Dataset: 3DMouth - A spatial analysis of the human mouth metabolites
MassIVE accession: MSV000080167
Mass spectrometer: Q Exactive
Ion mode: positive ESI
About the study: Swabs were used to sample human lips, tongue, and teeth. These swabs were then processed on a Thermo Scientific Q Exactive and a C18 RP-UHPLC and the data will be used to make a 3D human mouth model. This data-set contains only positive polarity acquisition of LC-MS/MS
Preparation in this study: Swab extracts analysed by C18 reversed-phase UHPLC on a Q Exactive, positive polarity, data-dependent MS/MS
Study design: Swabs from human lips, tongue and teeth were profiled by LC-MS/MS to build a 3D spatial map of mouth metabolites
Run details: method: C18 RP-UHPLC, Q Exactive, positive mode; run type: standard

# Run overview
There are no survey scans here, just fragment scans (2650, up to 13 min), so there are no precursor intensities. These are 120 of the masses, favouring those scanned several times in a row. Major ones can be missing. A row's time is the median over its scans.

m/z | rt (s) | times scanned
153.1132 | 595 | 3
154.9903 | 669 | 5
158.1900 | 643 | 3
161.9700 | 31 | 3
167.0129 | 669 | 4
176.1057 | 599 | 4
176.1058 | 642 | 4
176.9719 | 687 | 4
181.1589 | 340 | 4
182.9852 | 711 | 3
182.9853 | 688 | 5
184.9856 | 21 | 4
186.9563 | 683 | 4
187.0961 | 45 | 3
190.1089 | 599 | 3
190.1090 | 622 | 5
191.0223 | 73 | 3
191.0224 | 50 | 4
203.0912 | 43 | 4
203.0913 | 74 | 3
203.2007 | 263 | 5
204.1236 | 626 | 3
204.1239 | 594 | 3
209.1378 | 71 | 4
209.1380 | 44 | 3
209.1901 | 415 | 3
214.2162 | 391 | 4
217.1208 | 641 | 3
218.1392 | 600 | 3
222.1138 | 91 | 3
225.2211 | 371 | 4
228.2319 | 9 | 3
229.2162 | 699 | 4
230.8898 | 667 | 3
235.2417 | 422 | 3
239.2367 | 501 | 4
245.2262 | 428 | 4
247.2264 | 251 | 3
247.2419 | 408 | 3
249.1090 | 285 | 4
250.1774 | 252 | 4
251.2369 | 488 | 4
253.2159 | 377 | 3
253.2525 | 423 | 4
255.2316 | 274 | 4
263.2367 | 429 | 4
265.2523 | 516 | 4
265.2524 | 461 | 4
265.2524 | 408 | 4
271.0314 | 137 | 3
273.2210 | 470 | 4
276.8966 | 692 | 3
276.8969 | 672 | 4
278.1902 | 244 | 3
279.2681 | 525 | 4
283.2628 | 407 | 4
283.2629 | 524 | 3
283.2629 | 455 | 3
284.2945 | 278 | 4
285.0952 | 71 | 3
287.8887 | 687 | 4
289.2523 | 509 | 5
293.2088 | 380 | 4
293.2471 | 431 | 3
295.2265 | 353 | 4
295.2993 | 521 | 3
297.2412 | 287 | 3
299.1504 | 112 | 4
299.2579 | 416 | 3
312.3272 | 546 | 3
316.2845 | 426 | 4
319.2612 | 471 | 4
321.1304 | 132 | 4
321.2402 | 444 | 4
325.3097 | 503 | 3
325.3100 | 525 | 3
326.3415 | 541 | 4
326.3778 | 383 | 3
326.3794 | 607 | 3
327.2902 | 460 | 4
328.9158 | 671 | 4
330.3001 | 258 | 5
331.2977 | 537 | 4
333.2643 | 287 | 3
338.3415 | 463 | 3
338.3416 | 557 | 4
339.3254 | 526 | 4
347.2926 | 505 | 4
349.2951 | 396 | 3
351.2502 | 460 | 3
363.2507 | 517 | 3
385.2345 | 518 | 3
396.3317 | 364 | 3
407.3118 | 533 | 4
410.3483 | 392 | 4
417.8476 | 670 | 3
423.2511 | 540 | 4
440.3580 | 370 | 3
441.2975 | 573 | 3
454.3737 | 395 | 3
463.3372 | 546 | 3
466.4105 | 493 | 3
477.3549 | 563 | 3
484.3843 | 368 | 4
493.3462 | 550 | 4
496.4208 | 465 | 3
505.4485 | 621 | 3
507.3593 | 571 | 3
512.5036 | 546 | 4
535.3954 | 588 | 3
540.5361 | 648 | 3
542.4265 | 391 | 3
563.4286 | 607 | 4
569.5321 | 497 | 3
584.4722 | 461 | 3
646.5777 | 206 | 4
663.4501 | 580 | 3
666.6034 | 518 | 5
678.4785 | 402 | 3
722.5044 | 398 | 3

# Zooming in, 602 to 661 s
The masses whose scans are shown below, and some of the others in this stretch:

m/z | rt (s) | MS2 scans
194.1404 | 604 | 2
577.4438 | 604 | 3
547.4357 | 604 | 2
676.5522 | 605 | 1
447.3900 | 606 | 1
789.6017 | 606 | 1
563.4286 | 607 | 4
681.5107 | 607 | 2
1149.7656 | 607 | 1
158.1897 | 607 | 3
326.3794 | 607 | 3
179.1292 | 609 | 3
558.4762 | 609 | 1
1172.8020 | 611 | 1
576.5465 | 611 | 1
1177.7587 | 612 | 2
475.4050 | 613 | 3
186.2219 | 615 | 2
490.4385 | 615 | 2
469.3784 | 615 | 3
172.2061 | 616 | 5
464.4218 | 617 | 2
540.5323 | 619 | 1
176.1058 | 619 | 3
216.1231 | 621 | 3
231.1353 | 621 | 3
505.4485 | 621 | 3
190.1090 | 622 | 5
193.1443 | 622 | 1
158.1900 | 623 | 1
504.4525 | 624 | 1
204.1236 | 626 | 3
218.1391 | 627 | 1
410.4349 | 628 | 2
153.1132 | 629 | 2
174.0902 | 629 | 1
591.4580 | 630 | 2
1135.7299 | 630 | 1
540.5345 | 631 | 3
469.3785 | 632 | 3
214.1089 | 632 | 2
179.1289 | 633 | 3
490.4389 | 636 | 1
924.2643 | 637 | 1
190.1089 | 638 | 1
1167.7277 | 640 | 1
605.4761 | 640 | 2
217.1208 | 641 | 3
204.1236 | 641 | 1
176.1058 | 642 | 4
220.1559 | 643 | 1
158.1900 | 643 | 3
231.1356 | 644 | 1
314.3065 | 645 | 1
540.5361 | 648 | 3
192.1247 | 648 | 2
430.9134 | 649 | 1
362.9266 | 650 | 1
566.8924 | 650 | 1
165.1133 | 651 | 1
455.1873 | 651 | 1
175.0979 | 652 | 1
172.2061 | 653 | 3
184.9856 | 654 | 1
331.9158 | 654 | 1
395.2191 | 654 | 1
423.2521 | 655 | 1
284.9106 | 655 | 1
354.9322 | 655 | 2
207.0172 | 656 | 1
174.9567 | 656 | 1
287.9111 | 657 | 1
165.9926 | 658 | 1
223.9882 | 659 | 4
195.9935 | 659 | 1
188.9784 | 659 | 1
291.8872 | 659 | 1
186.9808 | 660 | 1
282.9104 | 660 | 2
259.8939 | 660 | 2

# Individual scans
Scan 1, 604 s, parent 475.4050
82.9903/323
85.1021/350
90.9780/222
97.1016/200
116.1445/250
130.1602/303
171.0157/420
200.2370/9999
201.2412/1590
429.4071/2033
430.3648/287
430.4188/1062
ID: Tentative formulas, best first: C33H51N2+, score 0.09.

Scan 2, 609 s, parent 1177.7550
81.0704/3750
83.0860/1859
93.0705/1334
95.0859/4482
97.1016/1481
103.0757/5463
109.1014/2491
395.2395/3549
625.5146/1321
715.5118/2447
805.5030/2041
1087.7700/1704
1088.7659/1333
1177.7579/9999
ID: Small ions: 109.1014 C8H13+, 103.0757 C5H11O2+, 97.1016 C7H13+, 95.0859 C7H11+, 93.0705 C7H9+, 83.0860 C6H11+, 81.0704 C6H9+.

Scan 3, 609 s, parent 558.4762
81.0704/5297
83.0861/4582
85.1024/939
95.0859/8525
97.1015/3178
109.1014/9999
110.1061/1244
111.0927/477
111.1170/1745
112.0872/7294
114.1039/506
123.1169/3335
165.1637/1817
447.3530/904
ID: Small ions: 165.1637 C12H21+, 112.0872 C5H10N3+, 111.1170 C8H15+, 109.1014 C8H13+, 97.1015 C7H13+, 95.0859 C7H11+, 83.0861 C6H11+, 81.0704 C6H9+.

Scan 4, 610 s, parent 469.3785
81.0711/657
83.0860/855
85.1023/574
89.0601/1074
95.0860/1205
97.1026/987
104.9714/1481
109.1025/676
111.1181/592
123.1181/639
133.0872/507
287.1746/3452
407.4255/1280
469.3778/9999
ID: Small ions: 95.0860 C7H11+, 89.0601 C4H9O2+, 83.0860 C6H11+.

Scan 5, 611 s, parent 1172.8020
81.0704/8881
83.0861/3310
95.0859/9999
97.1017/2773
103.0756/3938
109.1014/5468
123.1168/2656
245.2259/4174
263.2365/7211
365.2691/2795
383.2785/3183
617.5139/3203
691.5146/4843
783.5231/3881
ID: Small ions: 109.1014 C8H13+, 103.0756 C5H11O2+, 97.1017 C7H13+, 95.0859 C7H11+, 83.0861 C6H11+, 81.0704 C6H9+.

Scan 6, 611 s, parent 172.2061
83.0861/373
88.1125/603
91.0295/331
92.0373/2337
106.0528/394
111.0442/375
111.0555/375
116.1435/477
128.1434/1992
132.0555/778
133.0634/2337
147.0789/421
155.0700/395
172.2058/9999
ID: Ion formula probably C11H26N+. The call may need more than this one scan.

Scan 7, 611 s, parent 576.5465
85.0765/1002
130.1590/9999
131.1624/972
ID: Tentative formulas, best first: C36H70N3O2+, score 0.15. Small ions: 130.1590 C8H20N+, 85.0765 C4H9N2+.

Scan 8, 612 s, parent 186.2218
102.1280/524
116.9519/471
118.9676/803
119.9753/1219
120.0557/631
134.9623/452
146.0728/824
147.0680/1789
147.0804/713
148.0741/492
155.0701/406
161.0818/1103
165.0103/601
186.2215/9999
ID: Ion formula probably C12H28N+. May be an in-source fragment.

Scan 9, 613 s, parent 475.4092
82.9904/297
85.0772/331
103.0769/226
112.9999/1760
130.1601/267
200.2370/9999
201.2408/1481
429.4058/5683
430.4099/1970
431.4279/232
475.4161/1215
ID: Tentative formulas, best first: C26H55N2O5+, score 0.29. Neutral losses: CH2O2 to 429.4058.

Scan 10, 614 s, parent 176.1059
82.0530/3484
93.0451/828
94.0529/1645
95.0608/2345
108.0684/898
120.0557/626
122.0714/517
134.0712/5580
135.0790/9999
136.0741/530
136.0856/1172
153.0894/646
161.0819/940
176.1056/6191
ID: Small ions: 134.0712 C7H8N3+, 122.0714 C6H8N3+, 120.0557 C6H6N3+.

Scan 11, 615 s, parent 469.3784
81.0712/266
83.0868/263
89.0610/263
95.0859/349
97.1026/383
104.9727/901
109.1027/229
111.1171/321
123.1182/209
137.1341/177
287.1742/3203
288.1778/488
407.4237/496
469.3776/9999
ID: Small ions: 111.1171 C8H15+, 95.0859 C7H11+.

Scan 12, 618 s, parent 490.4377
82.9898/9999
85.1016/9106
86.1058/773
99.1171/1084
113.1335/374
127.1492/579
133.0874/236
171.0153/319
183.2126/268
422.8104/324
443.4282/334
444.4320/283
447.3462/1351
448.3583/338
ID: Tentative formulas, best first: C28H61NO3P+, score 0.20. Small ions: 99.1171 C7H15+, 85.1016 C6H13+.

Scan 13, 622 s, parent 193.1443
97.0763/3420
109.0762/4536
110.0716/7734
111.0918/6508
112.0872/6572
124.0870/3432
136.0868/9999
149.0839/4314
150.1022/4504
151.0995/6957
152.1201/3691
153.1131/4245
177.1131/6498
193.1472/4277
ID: Ion formula probably C10H17N4+. A better scan would help confirm this. Estimated probability 0.79.
Peaks: 97.0763: C5H9N2+; 109.0762: C6H9N2+; 110.0716: C5H8N3+; 111.0918: C6H11N2+; 112.0872: C5H10N3+; 124.0870: C6H10N3+; 136.0868: C7H10N3+; 150.1022: C8H12N3+; 153.1131: C7H13N4+; 193.1472: C10H17N4+ precursor

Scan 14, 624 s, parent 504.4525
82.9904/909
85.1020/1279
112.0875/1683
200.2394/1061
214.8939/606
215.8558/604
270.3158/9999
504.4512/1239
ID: Tentative formulas, best first: C31H58N3O2+, score 0.44. Small ions: 85.1020 C6H13+.

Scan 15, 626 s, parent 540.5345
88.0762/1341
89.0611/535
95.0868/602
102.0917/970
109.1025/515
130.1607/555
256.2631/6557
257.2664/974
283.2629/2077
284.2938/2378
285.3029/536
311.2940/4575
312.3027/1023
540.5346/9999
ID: The ion is C34H70NO3+. Estimated probability 0.99.
Peaks: 88.0762: C4H10NO+; 102.0917: C5H12NO+; 256.2631: C16H34NO+; 283.2629: C18H35O2+; 311.2940: C20H39O2+; 540.5346: C34H70NO3+ precursor

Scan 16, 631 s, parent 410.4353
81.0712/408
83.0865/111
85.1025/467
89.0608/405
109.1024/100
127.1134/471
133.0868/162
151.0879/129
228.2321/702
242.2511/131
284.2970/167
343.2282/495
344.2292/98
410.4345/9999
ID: C27H56NO+; most likely C27H55NO as [M+H]+. No structure assigned.

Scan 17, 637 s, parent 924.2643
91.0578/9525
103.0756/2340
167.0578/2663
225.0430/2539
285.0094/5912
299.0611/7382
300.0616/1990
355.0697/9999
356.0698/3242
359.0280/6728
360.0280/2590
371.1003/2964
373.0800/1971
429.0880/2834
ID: Reads as siloxane background ion. Estimated probability 0.95.

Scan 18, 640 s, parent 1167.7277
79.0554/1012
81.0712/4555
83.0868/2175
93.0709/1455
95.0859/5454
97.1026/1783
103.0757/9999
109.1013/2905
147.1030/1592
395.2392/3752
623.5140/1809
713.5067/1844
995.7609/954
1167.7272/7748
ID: Small ions: 109.1013 C8H13+, 103.0757 C5H11O2+, 95.0859 C7H11+.

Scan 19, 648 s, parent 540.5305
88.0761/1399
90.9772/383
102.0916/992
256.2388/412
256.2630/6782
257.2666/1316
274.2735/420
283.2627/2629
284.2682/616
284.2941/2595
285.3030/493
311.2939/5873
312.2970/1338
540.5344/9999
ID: Small ions: 102.0916 C5H12NO+, 88.0761 C4H10NO+.

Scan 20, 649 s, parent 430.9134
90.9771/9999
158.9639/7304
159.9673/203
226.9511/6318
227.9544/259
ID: Reads as salt cluster ion. Estimated probability 0.84.

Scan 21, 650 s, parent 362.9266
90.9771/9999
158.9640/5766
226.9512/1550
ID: Reads as salt cluster ion. Estimated probability 0.94.

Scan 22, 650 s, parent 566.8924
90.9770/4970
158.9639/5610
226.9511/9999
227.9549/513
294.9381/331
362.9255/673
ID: Reads as salt cluster ion. Estimated probability 0.80.

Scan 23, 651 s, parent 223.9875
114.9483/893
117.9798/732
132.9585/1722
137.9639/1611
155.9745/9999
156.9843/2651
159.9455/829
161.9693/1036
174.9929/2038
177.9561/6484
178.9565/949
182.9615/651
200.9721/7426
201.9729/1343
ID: Reads as inorganic or metal-containing ion. Estimated probability 0.80.

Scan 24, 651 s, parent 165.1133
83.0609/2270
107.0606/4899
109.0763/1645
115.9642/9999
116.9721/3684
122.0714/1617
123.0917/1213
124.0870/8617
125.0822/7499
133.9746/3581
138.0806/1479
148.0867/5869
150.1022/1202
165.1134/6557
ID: Ion formula probably C8H13N4+. Estimated probability 0.85.
Peaks: 83.0609: C4H7N2+; 107.0606: C6H7N2+; 109.0763: C6H9N2+; 122.0714: C6H8N3+; 123.0917: C7H11N2+; 124.0870: C6H10N3+; 125.0822: C5H9N4+; 148.0867: C8H10N3+; 165.1134: C8H13N4+ precursor

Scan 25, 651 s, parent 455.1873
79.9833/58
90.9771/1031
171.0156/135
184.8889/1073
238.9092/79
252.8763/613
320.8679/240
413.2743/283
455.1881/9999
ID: Ion formula probably C20H32NaO10+. Another ion of the same compound would help confirm this.

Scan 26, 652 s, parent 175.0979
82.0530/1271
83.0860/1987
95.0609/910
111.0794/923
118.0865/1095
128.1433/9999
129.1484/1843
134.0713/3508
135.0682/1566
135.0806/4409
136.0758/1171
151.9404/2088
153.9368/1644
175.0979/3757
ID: The ion is C9H11N4+. A better scan would help confirm this. Some main peaks are unassigned, so the spectrum may be mixed.

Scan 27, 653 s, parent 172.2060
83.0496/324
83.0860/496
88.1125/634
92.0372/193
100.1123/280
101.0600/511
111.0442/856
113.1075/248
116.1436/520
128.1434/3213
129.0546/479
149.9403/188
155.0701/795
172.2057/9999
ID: C11H26N+; most likely C11H25N as [M+H]+. No structure assigned. Estimated probability 0.81.
Peaks: 83.0860: C6H11+; 88.1125: C5H14N+; 100.1123: C6H14N+; 116.1436: C7H18N+; 128.1434: C8H18N+; 172.2057: C11H26N+ precursor

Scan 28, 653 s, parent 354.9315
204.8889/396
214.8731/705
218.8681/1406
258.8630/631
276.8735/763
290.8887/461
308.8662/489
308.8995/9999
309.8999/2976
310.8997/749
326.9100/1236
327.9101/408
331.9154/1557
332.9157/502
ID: Reads as inorganic or metal-containing ion. Estimated probability 0.80.

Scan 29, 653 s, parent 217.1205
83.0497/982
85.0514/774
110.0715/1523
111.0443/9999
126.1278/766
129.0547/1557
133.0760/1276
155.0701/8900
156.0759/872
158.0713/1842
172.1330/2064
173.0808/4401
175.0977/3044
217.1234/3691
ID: Ion formula probably C10H13N6+. A better scan would help confirm this. Some main peaks are unassigned, so the spectrum may be mixed.

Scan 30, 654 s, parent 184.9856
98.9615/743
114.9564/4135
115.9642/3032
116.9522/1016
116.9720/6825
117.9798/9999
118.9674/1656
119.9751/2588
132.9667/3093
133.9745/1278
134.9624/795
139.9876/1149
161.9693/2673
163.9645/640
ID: Reads as inorganic or metal-containing ion. Estimated probability 0.80.

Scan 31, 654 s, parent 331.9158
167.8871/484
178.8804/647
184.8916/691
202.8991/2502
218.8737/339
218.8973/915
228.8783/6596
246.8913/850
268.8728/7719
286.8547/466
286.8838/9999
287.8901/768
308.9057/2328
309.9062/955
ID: Reads as inorganic or metal-containing ion. Estimated probability 0.80.

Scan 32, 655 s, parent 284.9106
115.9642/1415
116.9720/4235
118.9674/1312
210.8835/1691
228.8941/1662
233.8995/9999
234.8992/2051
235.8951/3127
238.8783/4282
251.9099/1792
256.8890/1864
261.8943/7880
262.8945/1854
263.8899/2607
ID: Reads as inorganic or metal-containing ion. Estimated probability 0.80.

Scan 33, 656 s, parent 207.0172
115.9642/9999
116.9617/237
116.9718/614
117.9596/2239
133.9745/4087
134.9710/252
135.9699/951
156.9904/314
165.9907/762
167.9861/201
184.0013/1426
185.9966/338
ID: Reads as inorganic or metal-containing ion. Estimated probability 0.80.

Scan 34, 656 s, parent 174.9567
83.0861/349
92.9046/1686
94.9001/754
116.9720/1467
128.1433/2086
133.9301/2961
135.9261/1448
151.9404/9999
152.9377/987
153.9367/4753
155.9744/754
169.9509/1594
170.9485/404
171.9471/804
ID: Reads as inorganic or metal-containing ion. Estimated probability 0.80.

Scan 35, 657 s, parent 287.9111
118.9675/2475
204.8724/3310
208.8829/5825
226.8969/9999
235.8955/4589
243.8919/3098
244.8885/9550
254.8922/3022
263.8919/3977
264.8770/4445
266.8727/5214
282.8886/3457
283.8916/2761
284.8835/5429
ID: Reads as inorganic or metal-containing ion. Estimated probability 0.80.

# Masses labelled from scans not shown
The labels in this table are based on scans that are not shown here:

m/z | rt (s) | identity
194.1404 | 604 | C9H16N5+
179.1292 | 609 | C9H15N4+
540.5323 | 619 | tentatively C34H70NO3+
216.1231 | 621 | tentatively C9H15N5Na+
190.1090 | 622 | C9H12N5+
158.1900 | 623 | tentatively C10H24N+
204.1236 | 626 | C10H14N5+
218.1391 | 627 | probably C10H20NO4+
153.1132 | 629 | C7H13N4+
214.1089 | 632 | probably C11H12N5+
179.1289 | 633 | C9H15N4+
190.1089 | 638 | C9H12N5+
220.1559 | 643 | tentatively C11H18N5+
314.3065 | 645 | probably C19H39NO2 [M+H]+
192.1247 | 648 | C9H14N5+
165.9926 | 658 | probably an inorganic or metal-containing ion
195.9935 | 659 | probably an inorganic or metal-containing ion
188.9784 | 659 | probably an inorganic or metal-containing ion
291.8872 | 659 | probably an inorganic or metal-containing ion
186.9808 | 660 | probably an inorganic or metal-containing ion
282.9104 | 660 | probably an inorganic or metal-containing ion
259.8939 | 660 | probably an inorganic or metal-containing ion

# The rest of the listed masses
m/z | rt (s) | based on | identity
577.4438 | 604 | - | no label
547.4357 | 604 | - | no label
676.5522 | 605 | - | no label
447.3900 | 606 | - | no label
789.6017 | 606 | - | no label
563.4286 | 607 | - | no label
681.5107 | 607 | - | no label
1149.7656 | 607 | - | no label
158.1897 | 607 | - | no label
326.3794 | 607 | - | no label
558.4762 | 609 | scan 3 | no label
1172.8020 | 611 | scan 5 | no label
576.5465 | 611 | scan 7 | no label
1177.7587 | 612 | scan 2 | no label
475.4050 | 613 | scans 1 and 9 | no label
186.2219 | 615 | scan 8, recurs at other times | tentatively C12H28N+ (perhaps background, or a peak's tail)
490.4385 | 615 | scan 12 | no label
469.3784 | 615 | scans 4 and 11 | no label
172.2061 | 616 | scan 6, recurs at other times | tentatively C11H26N+ (perhaps background, or a peak's tail)
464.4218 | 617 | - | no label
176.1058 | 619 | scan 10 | no label
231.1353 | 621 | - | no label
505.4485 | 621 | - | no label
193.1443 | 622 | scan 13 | tentatively C10H17N4+
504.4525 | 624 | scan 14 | no label
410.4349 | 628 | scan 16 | probably C27H55NO [M+H]+
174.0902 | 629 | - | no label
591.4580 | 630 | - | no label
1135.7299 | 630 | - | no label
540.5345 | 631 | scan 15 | C34H70NO3+
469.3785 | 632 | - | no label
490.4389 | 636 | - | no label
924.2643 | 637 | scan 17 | probably a siloxane background ion
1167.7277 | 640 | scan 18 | no label
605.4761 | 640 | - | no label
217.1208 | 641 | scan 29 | tentatively C10H13N6+ (the spectrum may be mixed)
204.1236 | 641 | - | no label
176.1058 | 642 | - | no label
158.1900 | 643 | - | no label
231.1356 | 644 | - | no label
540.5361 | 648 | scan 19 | no label
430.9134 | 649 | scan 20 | probably a salt cluster ion
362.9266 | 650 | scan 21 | probably a salt cluster ion
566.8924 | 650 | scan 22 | probably a salt cluster ion
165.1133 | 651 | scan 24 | tentatively C8H13N4+
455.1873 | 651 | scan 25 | tentatively C20H32NaO10+
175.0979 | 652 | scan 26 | probably C9H11N4+ (the spectrum may be mixed)
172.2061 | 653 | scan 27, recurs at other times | probably C11H25N [M+H]+ (perhaps background, or a peak's tail)
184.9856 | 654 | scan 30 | probably an inorganic or metal-containing ion
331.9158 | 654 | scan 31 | probably an inorganic or metal-containing ion
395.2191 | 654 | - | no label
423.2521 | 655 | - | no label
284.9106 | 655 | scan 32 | probably an inorganic or metal-containing ion
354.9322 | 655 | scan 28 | probably an inorganic or metal-containing ion
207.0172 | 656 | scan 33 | probably an inorganic or metal-containing ion
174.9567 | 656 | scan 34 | probably an inorganic or metal-containing ion
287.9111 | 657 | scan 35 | probably an inorganic or metal-containing ion
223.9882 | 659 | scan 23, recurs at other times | probably an inorganic or metal-containing ion (perhaps background, or a peak's tail)